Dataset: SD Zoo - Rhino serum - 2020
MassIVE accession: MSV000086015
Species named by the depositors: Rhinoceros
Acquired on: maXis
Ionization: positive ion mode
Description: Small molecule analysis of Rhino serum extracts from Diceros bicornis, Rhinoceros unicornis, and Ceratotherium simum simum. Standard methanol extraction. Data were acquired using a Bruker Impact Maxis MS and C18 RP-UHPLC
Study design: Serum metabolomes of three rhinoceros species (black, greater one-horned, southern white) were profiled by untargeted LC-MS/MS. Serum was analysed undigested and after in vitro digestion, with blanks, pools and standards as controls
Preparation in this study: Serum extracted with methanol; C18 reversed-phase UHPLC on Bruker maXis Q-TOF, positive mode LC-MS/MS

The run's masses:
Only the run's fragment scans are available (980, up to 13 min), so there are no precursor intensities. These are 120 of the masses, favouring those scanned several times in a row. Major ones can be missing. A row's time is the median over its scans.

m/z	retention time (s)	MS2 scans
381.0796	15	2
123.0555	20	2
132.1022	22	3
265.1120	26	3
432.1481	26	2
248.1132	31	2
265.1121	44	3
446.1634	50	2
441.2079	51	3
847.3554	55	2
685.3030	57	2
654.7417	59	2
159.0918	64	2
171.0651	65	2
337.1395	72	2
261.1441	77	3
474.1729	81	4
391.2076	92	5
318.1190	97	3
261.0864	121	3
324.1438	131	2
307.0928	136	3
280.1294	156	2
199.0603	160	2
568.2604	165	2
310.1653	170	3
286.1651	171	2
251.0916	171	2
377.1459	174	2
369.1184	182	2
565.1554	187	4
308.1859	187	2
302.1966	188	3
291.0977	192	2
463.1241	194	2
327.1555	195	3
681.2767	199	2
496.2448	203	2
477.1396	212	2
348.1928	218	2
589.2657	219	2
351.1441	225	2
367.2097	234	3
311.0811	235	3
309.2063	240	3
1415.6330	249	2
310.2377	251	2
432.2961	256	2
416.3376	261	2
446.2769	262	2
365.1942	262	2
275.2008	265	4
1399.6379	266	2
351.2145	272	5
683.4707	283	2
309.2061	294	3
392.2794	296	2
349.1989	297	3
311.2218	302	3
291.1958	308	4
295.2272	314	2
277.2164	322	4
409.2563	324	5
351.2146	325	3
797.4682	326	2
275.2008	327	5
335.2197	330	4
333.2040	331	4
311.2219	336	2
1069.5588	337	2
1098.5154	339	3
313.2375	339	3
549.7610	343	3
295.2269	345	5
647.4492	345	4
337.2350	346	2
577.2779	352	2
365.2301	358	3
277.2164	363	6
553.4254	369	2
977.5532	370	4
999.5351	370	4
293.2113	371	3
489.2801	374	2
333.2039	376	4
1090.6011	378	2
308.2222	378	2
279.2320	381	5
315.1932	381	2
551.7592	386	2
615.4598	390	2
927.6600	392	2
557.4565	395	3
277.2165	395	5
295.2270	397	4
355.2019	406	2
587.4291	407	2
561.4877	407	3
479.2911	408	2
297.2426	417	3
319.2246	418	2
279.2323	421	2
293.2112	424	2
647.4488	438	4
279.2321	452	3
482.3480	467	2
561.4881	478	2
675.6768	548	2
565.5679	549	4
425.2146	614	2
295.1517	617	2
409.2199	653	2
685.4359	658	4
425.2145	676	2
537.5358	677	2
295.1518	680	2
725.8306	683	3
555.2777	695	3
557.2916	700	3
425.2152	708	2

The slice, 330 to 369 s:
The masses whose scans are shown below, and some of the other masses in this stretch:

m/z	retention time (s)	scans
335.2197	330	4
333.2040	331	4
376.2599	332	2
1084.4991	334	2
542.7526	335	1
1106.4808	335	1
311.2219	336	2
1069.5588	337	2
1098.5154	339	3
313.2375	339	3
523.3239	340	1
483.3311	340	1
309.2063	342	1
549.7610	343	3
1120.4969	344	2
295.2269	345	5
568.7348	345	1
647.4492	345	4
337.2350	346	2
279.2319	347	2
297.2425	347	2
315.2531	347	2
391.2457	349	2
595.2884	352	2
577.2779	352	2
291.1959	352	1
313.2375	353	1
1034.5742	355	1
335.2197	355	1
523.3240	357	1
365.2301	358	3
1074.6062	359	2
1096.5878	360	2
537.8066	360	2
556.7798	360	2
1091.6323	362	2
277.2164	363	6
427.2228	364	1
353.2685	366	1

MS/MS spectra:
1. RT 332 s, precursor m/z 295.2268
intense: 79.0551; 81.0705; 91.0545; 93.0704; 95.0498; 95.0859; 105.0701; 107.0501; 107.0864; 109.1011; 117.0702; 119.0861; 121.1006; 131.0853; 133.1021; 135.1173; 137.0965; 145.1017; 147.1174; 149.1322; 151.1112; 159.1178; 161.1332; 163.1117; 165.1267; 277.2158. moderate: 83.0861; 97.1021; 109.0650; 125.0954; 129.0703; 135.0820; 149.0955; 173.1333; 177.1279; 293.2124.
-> Composition C18H31O3+; not identified further. Estimated probability 1.00.
Fragment ions: 177.1279 C12H17O+ (loss of C6H14O2) | 163.1117 C11H15O+ (loss of C7H16O2) | 161.1332 C12H17+ (loss of C6H14O3) | 159.1178 C12H15+ | 149.1322 C11H17+ (loss of C7H14O3) | 147.1174 C11H15+ (loss of C7H16O3) | 145.1017 C11H13+ | 137.0965 C9H13O+ (loss of C9H18O2) | 135.1173 C10H15+ (loss of C8H16O3) | 133.1021 C10H13+ (loss of C8H18O3) | 131.0853 C10H11+ | 129.0703 C10H9+ | 119.0861 C9H11+ (loss of C9H20O3) | 117.0702 C9H9+ | 109.1011 C8H13+ (loss of C10H18O3) | 109.0650 C7H9O+ (loss of C11H22O2) | 107.0864 C8H11+ (loss of C10H20O3) | 107.0501 C7H7O+ (loss of C11H24O2) | 105.0701 C8H9+ (loss of C10H22O3) | 97.1021 C7H13+ (loss of C11H18O3) | 95.0859 C7H11+ | 95.0498 C6H7O+ | 93.0704 C7H9+ | 91.0545 C7H7+ | 83.0861 C6H11+ | 81.0705 C6H9+ | 79.0551 C6H7+

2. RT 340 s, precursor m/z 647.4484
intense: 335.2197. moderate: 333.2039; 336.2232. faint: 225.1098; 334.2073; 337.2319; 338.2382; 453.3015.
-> Ion formula probably C36H64NaO8+. Estimated probability 0.80.
Fragment ions: 335.2197 C18H32NaO4+ | 333.2039 C18H30NaO4+

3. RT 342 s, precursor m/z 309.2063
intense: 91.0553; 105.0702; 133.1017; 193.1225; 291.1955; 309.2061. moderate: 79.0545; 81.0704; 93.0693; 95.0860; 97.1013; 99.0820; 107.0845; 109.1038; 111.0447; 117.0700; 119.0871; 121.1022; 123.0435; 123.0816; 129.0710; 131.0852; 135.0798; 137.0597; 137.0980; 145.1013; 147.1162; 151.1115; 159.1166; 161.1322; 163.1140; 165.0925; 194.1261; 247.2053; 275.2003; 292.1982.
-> Composition C18H29O4+; not identified further. Estimated probability 0.99.
Fragment ions: 309.2061 precursor | 291.1955 C18H27O3+ (loss of H2O) | 193.1225 C12H17O2+ (loss of C6H12O2) | 165.0925 C10H13O2+ (loss of C8H16O2) | 161.1322 C12H17+ (loss of C6H12O4) | 159.1166 C12H15+ (loss of C6H14O4) | 151.1115 C10H15O+ (loss of C8H14O3) | 145.1013 C11H13+ (loss of C7H16O4) | 137.0597 C8H9O2+ (loss of C10H20O2) | 133.1017 C10H13+ (loss of C8H16O4) | 131.0852 C10H11+ (loss of C8H18O4) | 129.0710 C10H9+ | 123.0816 C8H11O+ (loss of C10H18O3) | 123.0435 C7H7O2+ (loss of C11H22O2) | 121.1022 C9H13+ (loss of C9H16O4) | 117.0700 C9H9+ (loss of C9H20O4) | 111.0447 C6H7O2+ (loss of C12H22O2) | 105.0702 C8H9+ | 97.1013 C7H13+ | 95.0860 C7H11+ | 93.0693 C7H9+ | 91.0553 C7H7+ | 81.0704 C6H9+ | 79.0545 C6H7+

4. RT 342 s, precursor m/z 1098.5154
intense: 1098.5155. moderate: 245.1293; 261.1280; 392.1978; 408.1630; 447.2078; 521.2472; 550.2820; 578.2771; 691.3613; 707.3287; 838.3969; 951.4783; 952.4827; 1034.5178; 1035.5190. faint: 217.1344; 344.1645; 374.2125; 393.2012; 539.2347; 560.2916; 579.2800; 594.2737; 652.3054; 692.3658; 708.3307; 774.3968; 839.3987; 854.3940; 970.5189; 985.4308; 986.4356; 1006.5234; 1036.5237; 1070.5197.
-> [M+H]+ of C56H75N9O10S2; a weak lead is CCC(C)C1NC(=O)C(Cc2c[nH]c3ccccc23)NC(=O)C(Cc2ccccc2)NC(=O)C(Cc2ccccc2)NC(=O)C2CCCN2C(=O)C(CC[S+](C)[O-])NC(=O)C(CC(C)C)NC(=O)C(CC[S+](C)[O-])NC1=O or something close to it. Estimated probability 0.52. Class: Carboxylic acids and derivatives.
Fragment ions: 1098.5155 precursor | 1035.5190 C56H73N7O10S+• | 1034.5178 C55H72N9O9S+ (loss of CH4OS) | 1006.5234 C54H72N9O8S+ (loss of C2H4O2S) | 986.4356 C54H64N7O7S2+ | 217.1344 C13H17N2O+
Chance of each structure for C56H75N9O10S2 [M+H]+: CCC(C)C1NC(=O)C(Cc2c[nH]c3ccccc23)NC(=O)C(Cc2ccccc2)NC(=O)C(Cc2ccccc2)NC(=O)C2CCCN2C(=O)C(CC[S+](C)[O-])NC(=O)C(CC(C)C)NC(=O)C(CC[S+](C)[O-])NC1=O, p=0.41 | Cyclolinopeptide G, CCC(C)C1NC(=O)C(Cc2c[nH]c3ccccc23)NC(=O)C(Cc2ccccc2)NC(=O)C(Cc2ccccc2)NC(=O)C2CCCN2C(=O)C(CC[S+](C)[O-])NC(=O)C(C(C)CC)NC(=O)C(CC[S+](C)[O-])NC1=O, p=0.21 | other, p=0.38

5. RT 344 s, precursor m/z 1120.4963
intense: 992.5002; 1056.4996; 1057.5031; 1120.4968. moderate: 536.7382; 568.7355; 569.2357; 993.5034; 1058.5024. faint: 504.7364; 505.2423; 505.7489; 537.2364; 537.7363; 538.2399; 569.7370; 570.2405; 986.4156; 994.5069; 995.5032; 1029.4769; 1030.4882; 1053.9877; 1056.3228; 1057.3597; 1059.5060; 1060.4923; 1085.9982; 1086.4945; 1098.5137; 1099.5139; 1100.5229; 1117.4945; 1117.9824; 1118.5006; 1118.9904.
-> Appears at about the same time as scan 4, and together they fit one molecule, C56H75N9O10S2, as [M+H]+ there and [M+Na]+ here. [M+Na]+ of C56H75N9O10S2; a weak lead is CCC(C)C1NC(=O)C(Cc2c[nH]c3ccccc23)NC(=O)C(Cc2ccccc2)NC(=O)C(Cc2ccccc2)NC(=O)C2CCCN2C(=O)C(CC[S+](C)[O-])NC(=O)C(CC(C)C)NC(=O)C(CC[S+](C)[O-])NC1=O or something close to it.

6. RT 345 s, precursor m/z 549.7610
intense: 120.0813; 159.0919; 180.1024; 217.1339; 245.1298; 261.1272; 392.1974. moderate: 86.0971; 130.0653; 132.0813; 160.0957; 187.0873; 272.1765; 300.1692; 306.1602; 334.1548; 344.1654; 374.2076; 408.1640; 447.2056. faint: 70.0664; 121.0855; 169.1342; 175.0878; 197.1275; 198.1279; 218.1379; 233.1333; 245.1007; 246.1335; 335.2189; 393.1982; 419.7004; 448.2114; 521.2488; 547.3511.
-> By mass alone: 169.1342 C9H17N2O+, 159.0919 C10H11N2+, 132.0813 C9H10N+, 130.0653 C9H8N+, 120.0813 C8H10N+, 86.0971 C5H12N+. Often a marker: 159.0919 (tryptophan immonium), 130.0653 (indole methylene), 120.0813 (phenylalanine immonium); isomers are possible.

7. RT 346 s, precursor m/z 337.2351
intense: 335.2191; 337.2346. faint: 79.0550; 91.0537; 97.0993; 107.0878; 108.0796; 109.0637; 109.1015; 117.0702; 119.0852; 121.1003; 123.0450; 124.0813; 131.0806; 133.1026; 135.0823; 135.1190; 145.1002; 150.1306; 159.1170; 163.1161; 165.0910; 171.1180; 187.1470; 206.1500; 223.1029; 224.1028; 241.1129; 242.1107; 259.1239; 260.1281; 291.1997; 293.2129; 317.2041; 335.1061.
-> Ion formula probably C18H34NaO4+.

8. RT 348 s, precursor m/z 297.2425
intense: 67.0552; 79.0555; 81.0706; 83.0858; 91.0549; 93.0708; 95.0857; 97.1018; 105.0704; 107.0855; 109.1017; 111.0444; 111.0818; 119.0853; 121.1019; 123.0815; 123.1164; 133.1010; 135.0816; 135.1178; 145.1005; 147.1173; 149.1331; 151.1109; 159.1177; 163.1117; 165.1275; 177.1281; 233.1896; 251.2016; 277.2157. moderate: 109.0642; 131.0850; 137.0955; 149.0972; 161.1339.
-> Composition C18H33O3+; not identified further. Estimated probability 1.00.
Fragment ions: 251.2016 C16H27O2+ (loss of C2H6O) | 165.1275 C11H17O+ (loss of C7H16O2) | 163.1117 C11H15O+ | 161.1339 C12H17+ | 159.1177 C12H15+ | 149.1331 C11H17+ (loss of C7H16O3) | 149.0972 C10H13O+ | 147.1173 C11H15+ | 135.1178 C10H15+ (loss of C8H18O3) | 135.0816 C9H11O+ | 133.1010 C10H13+ | 131.0850 C10H11+ | 123.1164 C9H15+ (loss of C9H18O3) | 123.0815 C8H11O+ (loss of C10H22O2) | 121.1019 C9H13+ (loss of C9H20O3) | 119.0853 C9H11+ | 111.0444 C6H7O2+ (loss of C12H26O) | 109.1017 C8H13+ (loss of C10H20O3) | 109.0642 C7H9O+ (loss of C11H24O2) | 107.0855 C8H11+ (loss of C10H22O3) | 105.0704 C8H9+ | 97.1018 C7H13+ | 95.0857 C7H11+ | 93.0708 C7H9+ | 91.0549 C7H7+ | 83.0858 C6H11+ | 81.0706 C6H9+ | 67.0552 C5H7+

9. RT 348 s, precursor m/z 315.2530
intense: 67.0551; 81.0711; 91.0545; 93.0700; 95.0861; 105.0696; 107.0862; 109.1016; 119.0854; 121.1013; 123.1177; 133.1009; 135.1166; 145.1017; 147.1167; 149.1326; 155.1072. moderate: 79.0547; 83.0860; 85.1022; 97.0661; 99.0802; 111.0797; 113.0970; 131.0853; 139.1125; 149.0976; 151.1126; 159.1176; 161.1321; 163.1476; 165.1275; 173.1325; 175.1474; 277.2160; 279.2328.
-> C18H35O4+; most likely C18H34O4 as [M+H]+. No structure assigned. Estimated probability 0.87.
Fragment ions: 279.2328 C18H31O2+ (loss of 2 H2O) | 173.1325 C13H17+ | 165.1275 C11H17O+ | 161.1321 C12H17+ | 159.1176 C12H15+ | 155.1072 C9H15O2+ (loss of C9H20O2) | 151.1126 C10H15O+ | 149.1326 C11H17+ | 147.1167 C11H15+ | 145.1017 C11H13+ | 139.1125 C9H15O+ (loss of C9H20O3) | 135.1166 C10H15+ | 133.1009 C10H13+ | 131.0853 C10H11+ | 123.1177 C9H15+ (loss of C9H20O4) | 121.1013 C9H13+ | 119.0854 C9H11+ | 113.0970 C7H13O+ | 109.1016 C8H13+ | 107.0862 C8H11+ | 105.0696 C8H9+ | 99.0802 C6H11O+ | 97.0661 C6H9O+ | 95.0861 C7H11+ | 93.0700 C7H9+ | 91.0545 C7H7+ | 85.1022 C6H13+ | 83.0860 C6H11+ | 81.0711 C6H9+ | 79.0547 C6H7+ | 67.0551 C5H7+
Chance of each structure for C18H34O4 [M+H]+: 18-hydroxy-(9,10)-epoxy-octadecanoate, O=C(O)CCCCCCCC1OC1CCCCCCCCO, p=0.11 | other, p=0.89

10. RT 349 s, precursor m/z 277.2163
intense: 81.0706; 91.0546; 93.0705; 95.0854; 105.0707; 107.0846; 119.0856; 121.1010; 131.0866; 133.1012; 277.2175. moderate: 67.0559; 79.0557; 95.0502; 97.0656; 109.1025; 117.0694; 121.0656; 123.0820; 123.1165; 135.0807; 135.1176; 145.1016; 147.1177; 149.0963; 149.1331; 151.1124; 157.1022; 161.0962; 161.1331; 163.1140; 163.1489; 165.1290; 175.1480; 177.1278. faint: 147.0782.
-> Composition C18H29O2+; not identified further. Estimated probability 1.00.
Fragment ions: 277.2175 precursor | 177.1278 C12H17O+ (loss of C6H12O) | 175.1480 C13H19+ (loss of C5H10O2) | 163.1489 C12H19+ (loss of C6H10O2) | 161.1331 C12H17+ (loss of C6H12O2) | 161.0962 C11H13O+ (loss of C7H16O) | 151.1124 C10H15O+ (loss of C8H14O) | 149.1331 C11H17+ (loss of C7H12O2) | 149.0963 C10H13O+ (loss of C8H16O) | 147.1177 C11H15+ (loss of C7H14O2) | 145.1016 C11H13+ (loss of C7H16O2) | 135.1176 C10H15+ (loss of C8H14O2) | 135.0807 C9H11O+ (loss of C9H18O) | 133.1012 C10H13+ (loss of C8H16O2) | 131.0866 C10H11+ (loss of C8H18O2) | 123.1165 C9H15+ (loss of C9H14O2) | 121.1010 C9H13+ (loss of C9H16O2) | 121.0656 C8H9O+ (loss of C10H20O) | 119.0856 C9H11+ (loss of C9H18O2) | 117.0694 C9H9+ (loss of C9H20O2) | 109.1025 C8H13+ (loss of C10H16O2) | 105.0707 C8H9+ (loss of C10H20O2) | 97.0656 C6H9O+ (loss of C12H20O) | 95.0854 C7H11+ (loss of C11H18O2) | 95.0502 C6H7O+ (loss of C12H22O) | 93.0705 C7H9+ (loss of C11H20O2) | 91.0546 C7H7+ (loss of C11H22O2) | 81.0706 C6H9+ (loss of C12H20O2)

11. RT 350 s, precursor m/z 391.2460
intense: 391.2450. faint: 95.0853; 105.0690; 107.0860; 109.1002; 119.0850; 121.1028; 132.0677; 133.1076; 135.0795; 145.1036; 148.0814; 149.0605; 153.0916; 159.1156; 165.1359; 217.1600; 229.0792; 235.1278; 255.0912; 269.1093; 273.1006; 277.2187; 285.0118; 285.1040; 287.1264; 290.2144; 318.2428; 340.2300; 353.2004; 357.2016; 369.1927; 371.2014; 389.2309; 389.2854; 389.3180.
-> Ion formula probably C21H36NaO5+.

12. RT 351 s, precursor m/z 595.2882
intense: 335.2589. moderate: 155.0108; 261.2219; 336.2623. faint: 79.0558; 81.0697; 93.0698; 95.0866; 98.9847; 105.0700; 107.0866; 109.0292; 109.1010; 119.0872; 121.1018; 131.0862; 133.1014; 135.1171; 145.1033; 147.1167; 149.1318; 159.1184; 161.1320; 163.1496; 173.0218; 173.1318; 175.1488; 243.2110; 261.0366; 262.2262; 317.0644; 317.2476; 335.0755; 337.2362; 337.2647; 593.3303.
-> Likely the lipid LPI 18:3 (C27H47O12P, [M+H]+). Estimated probability 0.78.
Fragment ions: 335.2589 C21H35O3+ | 335.0755 C9H20O11P+ | 261.2219 C18H29O+ | 173.0218 C3H10O6P+ | 155.0108 C3H8O5P+ | 147.1167 C11H15+ | 135.1171 C10H15+ | 133.1014 C10H13+ | 121.1018 C9H13+ | 109.1010 C8H13+ | 107.0866 C8H11+ | 98.9847 H4O4P+ | 95.0866 C7H11+ | 93.0698 C7H9+

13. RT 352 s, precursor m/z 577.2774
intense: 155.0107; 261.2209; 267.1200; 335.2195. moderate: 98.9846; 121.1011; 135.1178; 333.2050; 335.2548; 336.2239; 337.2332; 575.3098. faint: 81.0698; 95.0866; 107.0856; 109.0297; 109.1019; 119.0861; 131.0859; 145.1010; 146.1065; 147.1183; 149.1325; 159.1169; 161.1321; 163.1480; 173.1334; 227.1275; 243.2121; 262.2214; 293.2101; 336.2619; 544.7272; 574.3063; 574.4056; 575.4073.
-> Composition C27H46O11P+; not identified further. Another ion of the same compound would help confirm this.

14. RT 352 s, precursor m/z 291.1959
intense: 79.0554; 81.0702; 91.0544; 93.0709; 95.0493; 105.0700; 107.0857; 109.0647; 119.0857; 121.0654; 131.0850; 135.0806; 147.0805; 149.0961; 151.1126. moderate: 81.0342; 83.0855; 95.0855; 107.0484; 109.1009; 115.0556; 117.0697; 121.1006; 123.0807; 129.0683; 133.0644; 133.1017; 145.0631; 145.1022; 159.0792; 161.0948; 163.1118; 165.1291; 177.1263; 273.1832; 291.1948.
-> Composition C18H27O3+; not identified further. Estimated probability 1.00.
Fragment ions: 291.1948 precursor | 163.1118 C11H15O+ (loss of C7H12O2) | 151.1126 C10H15O+ (loss of C8H12O2) | 149.0961 C10H13O+ (loss of C8H14O2) | 147.0805 C10H11O+ (loss of C8H16O2) | 145.1022 C11H13+ (loss of C7H14O3) | 135.0806 C9H11O+ (loss of C9H16O2) | 133.1017 C10H13+ (loss of C8H14O3) | 133.0644 C9H9O+ (loss of C9H18O2) | 131.0850 C10H11+ (loss of C8H16O3) | 123.0807 C8H11O+ (loss of C10H16O2) | 121.1006 C9H13+ (loss of C9H14O3) | 121.0654 C8H9O+ (loss of C10H18O2) | 119.0857 C9H11+ (loss of C9H16O3) | 117.0697 C9H9+ (loss of C9H18O3) | 115.0556 C9H7+ (loss of C9H20O3) | 109.1009 C8H13+ (loss of C10H14O3) | 109.0647 C7H9O+ (loss of C11H18O2) | 107.0857 C8H11+ (loss of C10H16O3) | 105.0700 C8H9+ (loss of C10H18O3) | 95.0855 C7H11+ (loss of C11H16O3) | 95.0493 C6H7O+ (loss of C12H20O2) | 93.0709 C7H9+ (loss of C11H18O3) | 91.0544 C7H7+ | 83.0855 C6H11+ | 81.0702 C6H9+ | 81.0342 C5H5O+ | 79.0554 C6H7+

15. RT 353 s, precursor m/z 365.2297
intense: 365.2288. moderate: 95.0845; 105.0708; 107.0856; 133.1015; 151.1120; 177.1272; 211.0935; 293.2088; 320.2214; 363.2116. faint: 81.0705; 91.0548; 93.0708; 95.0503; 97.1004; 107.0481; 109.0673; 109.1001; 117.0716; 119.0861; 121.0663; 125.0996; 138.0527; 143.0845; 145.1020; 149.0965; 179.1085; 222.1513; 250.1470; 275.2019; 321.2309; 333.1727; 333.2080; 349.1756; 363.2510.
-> By mass alone: 151.1120 C10H15O+, 149.0965 C10H13O+, 145.1020 C11H13+, 133.1015 C10H13+, 119.0861 C9H11+, 107.0856 C8H11+, 91.0548 C7H7+, 81.0705 C6H9+. Often a marker: 91.0548 (benzyl or tropylium); isomers are possible.

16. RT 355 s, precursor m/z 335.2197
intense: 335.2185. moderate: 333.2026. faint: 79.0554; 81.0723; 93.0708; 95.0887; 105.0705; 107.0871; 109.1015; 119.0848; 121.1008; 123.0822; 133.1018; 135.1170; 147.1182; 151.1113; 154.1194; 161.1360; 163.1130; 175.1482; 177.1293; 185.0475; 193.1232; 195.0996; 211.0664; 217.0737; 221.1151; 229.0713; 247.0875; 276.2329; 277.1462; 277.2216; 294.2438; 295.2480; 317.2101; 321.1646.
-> Ion formula probably C18H32NaO4+.

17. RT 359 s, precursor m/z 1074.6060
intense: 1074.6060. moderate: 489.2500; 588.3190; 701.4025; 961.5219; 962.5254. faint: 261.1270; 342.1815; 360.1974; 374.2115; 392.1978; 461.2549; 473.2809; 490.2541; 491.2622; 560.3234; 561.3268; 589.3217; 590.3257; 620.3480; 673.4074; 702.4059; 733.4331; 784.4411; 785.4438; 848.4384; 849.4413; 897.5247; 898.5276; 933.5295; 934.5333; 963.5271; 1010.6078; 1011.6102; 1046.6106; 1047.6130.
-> C56H84N9O10S+; most likely C56H83N9O10S as [M+H]+. No structure assigned. Estimated probability 0.98. Class: Carboxylic acids and derivatives.
Fragment ions: 1074.6060 precursor | 1010.6078 C55H80N9O9+ (loss of CH4OS) | 962.5254 C54H72N7O7S+ | 961.5219 C50H73N8O9S+ (loss of C6H11NO) | 934.5333 C54H72N5O9+
Chance of each structure for C56H83N9O10S [M+H]+: CCC(C)C1N=C(O)C(CC(C)C)N=C(O)C(CC[S+](C)[O-])N=C(O)C(C(C)CC)N=C(O)C(C(C)C)N=C(O)C(Cc2ccccc2)N=C(O)C(Cc2ccccc2)N=C(O)C2CCCN2C(=O)C2CCCN2C1=O, p=0.49 | Cyclolinopeptide C, CCC(C)C1NC(=O)C(CC[S+](C)[O-])NC(=O)C(C(C)CC)NC(=O)C(C(C)C)NC(=O)C(Cc2ccccc2)NC(=O)C(Cc2ccccc2)NC(=O)C2CCCN2C(=O)C2CCCN2C(=O)C(C(C)CC)NC1=O, p=0.18 | other, p=0.33

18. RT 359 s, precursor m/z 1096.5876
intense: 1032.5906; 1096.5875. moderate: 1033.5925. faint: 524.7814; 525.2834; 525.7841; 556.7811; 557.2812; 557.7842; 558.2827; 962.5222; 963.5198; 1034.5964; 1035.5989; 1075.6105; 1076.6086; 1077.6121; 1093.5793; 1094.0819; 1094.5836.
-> Elutes with scan 17, and the two masses fit one molecule, C56H83N9O10S, as [M+H]+ there and [M+Na]+ here. [M+Na]+ of C56H83N9O10S; a weak lead is CCC(C)C1N=C(O)C(CC(C)C)N=C(O)C(CC[S+](C)[O-])N=C(O)C(C(C)CC)N=C(O)C(C(C)C)N=C(O)C(Cc2ccccc2)N=C(O)C(Cc2ccccc2)N=C(O)C2CCCN2C(=O)C2CCCN2C1=O or something close to it. Estimated probability 0.51. Class: Carboxylic acids and derivatives.
Fragment ions: 1032.5906 C55H79N9NaO9+ (loss of CH4OS)
Chance of each structure for C56H83N9O10S [M+Na]+: CCC(C)C1N=C(O)C(CC(C)C)N=C(O)C(CC[S+](C)[O-])N=C(O)C(C(C)CC)N=C(O)C(C(C)C)N=C(O)C(Cc2ccccc2)N=C(O)C(Cc2ccccc2)N=C(O)C2CCCN2C(=O)C2CCCN2C1=O, p=0.26 | Cyclolinopeptide C, CCC(C)C1NC(=O)C(CC[S+](C)[O-])NC(=O)C(C(C)CC)NC(=O)C(C(C)C)NC(=O)C(Cc2ccccc2)NC(=O)C(Cc2ccccc2)NC(=O)C2CCCN2C(=O)C2CCCN2C(=O)C(C(C)CC)NC1=O, p=0.14 | other, p=0.60

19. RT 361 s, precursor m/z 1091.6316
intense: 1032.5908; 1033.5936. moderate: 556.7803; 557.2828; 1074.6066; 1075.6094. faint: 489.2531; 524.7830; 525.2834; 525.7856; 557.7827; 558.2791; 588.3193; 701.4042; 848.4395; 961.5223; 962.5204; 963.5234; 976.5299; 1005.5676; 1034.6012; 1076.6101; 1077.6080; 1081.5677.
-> Comes out with scan 18, and the two masses fit one molecule, C56H83N9O10S, as [M+Na]+ there and [M+NH4]+ here. The ion is then C56H87N10O10S+.

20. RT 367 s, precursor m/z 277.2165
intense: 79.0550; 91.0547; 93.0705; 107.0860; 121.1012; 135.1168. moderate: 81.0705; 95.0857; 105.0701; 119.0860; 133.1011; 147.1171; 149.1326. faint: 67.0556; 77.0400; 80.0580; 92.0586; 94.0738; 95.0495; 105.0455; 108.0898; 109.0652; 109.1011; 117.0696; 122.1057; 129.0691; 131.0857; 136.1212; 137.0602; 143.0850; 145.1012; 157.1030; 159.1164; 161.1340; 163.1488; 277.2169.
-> Composition C18H29O2+; not identified further. Estimated probability 1.00.
Fragment ions: 277.2169 precursor | 163.1488 C12H19+ (loss of C6H10O2) | 159.1164 C12H15+ (loss of C6H14O2) | 149.1326 C11H17+ (loss of C7H12O2) | 147.1171 C11H15+ (loss of C7H14O2) | 145.1012 C11H13+ (loss of C7H16O2) | 143.0850 C11H11+ | 137.0602 C8H9O2+ (loss of C10H20) | 135.1168 C10H15+ (loss of C8H14O2) | 133.1011 C10H13+ (loss of C8H16O2) | 131.0857 C10H11+ (loss of C8H18O2) | 121.1012 C9H13+ (loss of C9H16O2) | 119.0860 C9H11+ (loss of C9H18O2) | 117.0696 C9H9+ (loss of C9H20O2) | 109.1011 C8H13+ (loss of C10H16O2) | 107.0860 C8H11+ (loss of C10H18O2) | 105.0701 C8H9+ (loss of C10H20O2) | 95.0857 C7H11+ (loss of C11H18O2) | 95.0495 C6H7O+ (loss of C12H22O) | 93.0705 C7H9+ (loss of C11H20O2) | 91.0547 C7H7+ (loss of C11H22O2) | 81.0705 C6H9+ (loss of C12H20O2) | 79.0550 C6H7+ (loss of C12H22O2)

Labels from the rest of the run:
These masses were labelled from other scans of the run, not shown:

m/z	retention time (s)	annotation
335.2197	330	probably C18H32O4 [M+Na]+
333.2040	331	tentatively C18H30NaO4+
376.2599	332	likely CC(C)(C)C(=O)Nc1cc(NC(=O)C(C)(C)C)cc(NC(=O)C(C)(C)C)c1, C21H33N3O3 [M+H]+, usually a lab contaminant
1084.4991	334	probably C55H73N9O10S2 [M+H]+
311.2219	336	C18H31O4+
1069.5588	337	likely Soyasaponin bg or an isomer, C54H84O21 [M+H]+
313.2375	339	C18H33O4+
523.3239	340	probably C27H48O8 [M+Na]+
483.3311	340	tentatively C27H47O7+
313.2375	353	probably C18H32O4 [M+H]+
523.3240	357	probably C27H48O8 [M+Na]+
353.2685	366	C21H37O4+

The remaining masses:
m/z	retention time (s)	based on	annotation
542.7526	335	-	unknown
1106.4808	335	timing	probably [M+Na]+ of the molecule that gives 1084.4991 (C55H73N9O10S2)
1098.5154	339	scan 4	tentatively CCC(C)C1NC(=O)C(Cc2c[nH]c3ccccc23)NC(=O)C(Cc2ccccc2)NC(=O)C(Cc2ccccc2)NC(=O)C2CCCN2C(=O)C(CC[S+](C)[O-])NC(=O)C(CC(C)C)NC(=O)C(CC[S+](C)[O-])NC1=O or an isomer, C56H75N9O10S2 [M+H]+
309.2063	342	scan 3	C18H29O4+
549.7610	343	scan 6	unknown
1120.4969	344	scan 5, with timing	probably [M+Na]+ of the molecule that gives 1098.5154 (C56H75N9O10S2)
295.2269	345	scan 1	C18H31O3+
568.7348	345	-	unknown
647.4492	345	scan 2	tentatively C36H64NaO8+
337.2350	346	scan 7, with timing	probably [M+Na]+ of the molecule that gives 315.2531 (C18H34O4)
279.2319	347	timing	probably [M+H-2H2O]+ of the molecule that gives 315.2531 (C18H34O4)
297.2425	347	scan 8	C18H33O3+
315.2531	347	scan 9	probably C18H34O4 [M+H]+
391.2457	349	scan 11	tentatively C21H36NaO5+
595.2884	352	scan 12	likely LPI 18:3, C27H47O12P [M+H]+
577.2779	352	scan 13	probably C27H46O11P+
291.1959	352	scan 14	C18H27O3+
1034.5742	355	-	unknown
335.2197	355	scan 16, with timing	probably [M+Na]+ of the molecule that gives 313.2375 (C18H32O4)
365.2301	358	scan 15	unknown
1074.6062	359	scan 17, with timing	probably [M+H]+ of the molecule that gives 1096.5878 (C56H83N9O10S)
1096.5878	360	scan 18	tentatively CCC(C)C1N=C(O)C(CC(C)C)N=C(O)C(CC[S+](C)[O-])N=C(O)C(C(C)CC)N=C(O)C(C(C)C)N=C(O)C(Cc2ccccc2)N=C(O)C(Cc2ccccc2)N=C(O)C2CCCN2C(=O)C2CCCN2C1=O or an isomer, C56H83N9O10S [M+Na]+
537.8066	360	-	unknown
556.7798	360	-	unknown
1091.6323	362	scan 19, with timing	probably [M+NH4]+ of the molecule that gives 1096.5878 (C56H83N9O10S)
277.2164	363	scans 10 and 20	C18H29O2+
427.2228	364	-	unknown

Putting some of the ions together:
- At 334 s, 2 masses probably come from one molecule, C55H73N9O10S2: 1084.4991 [M+H]+ and 1106.4808 [M+Na]+.
- At 339 s, 2 masses probably come from one molecule, tentatively CCC(C)C1NC(=O)C(Cc2c[nH]c3ccccc23)NC(=O)C(Cc2ccccc2)NC(=O)C(Cc2ccccc2)NC(=O)C2CCCN2C(=O)C(CC[S+](C)[O-])NC(=O)C(CC(C)C)NC(=O)C(CC[S+](C)[O-])NC1=O or an isomer (C56H75N9O10S2): 1098.5154 [M+H]+ and 1120.4969 [M+Na]+.
- At 347 s, 3 masses probably come from one molecule, C18H34O4: 315.2531 [M+H]+, 337.2350 [M+Na]+ and 279.2319 [M+H-2H2O]+.
- At 353 s, 2 masses probably come from one molecule, C18H32O4: 313.2375 [M+H]+ and 335.2197 [M+Na]+.
- At 360 s, 3 masses probably come from one molecule, tentatively CCC(C)C1N=C(O)C(CC(C)C)N=C(O)C(CC[S+](C)[O-])N=C(O)C(C(C)CC)N=C(O)C(C(C)C)N=C(O)C(Cc2ccccc2)N=C(O)C(Cc2ccccc2)N=C(O)C2CCCN2C(=O)C2CCCN2C1=O or an isomer (C56H83N9O10S): 1096.5878 [M+Na]+, 1074.6062 [M+H]+ and 1091.6323 [M+NH4]+.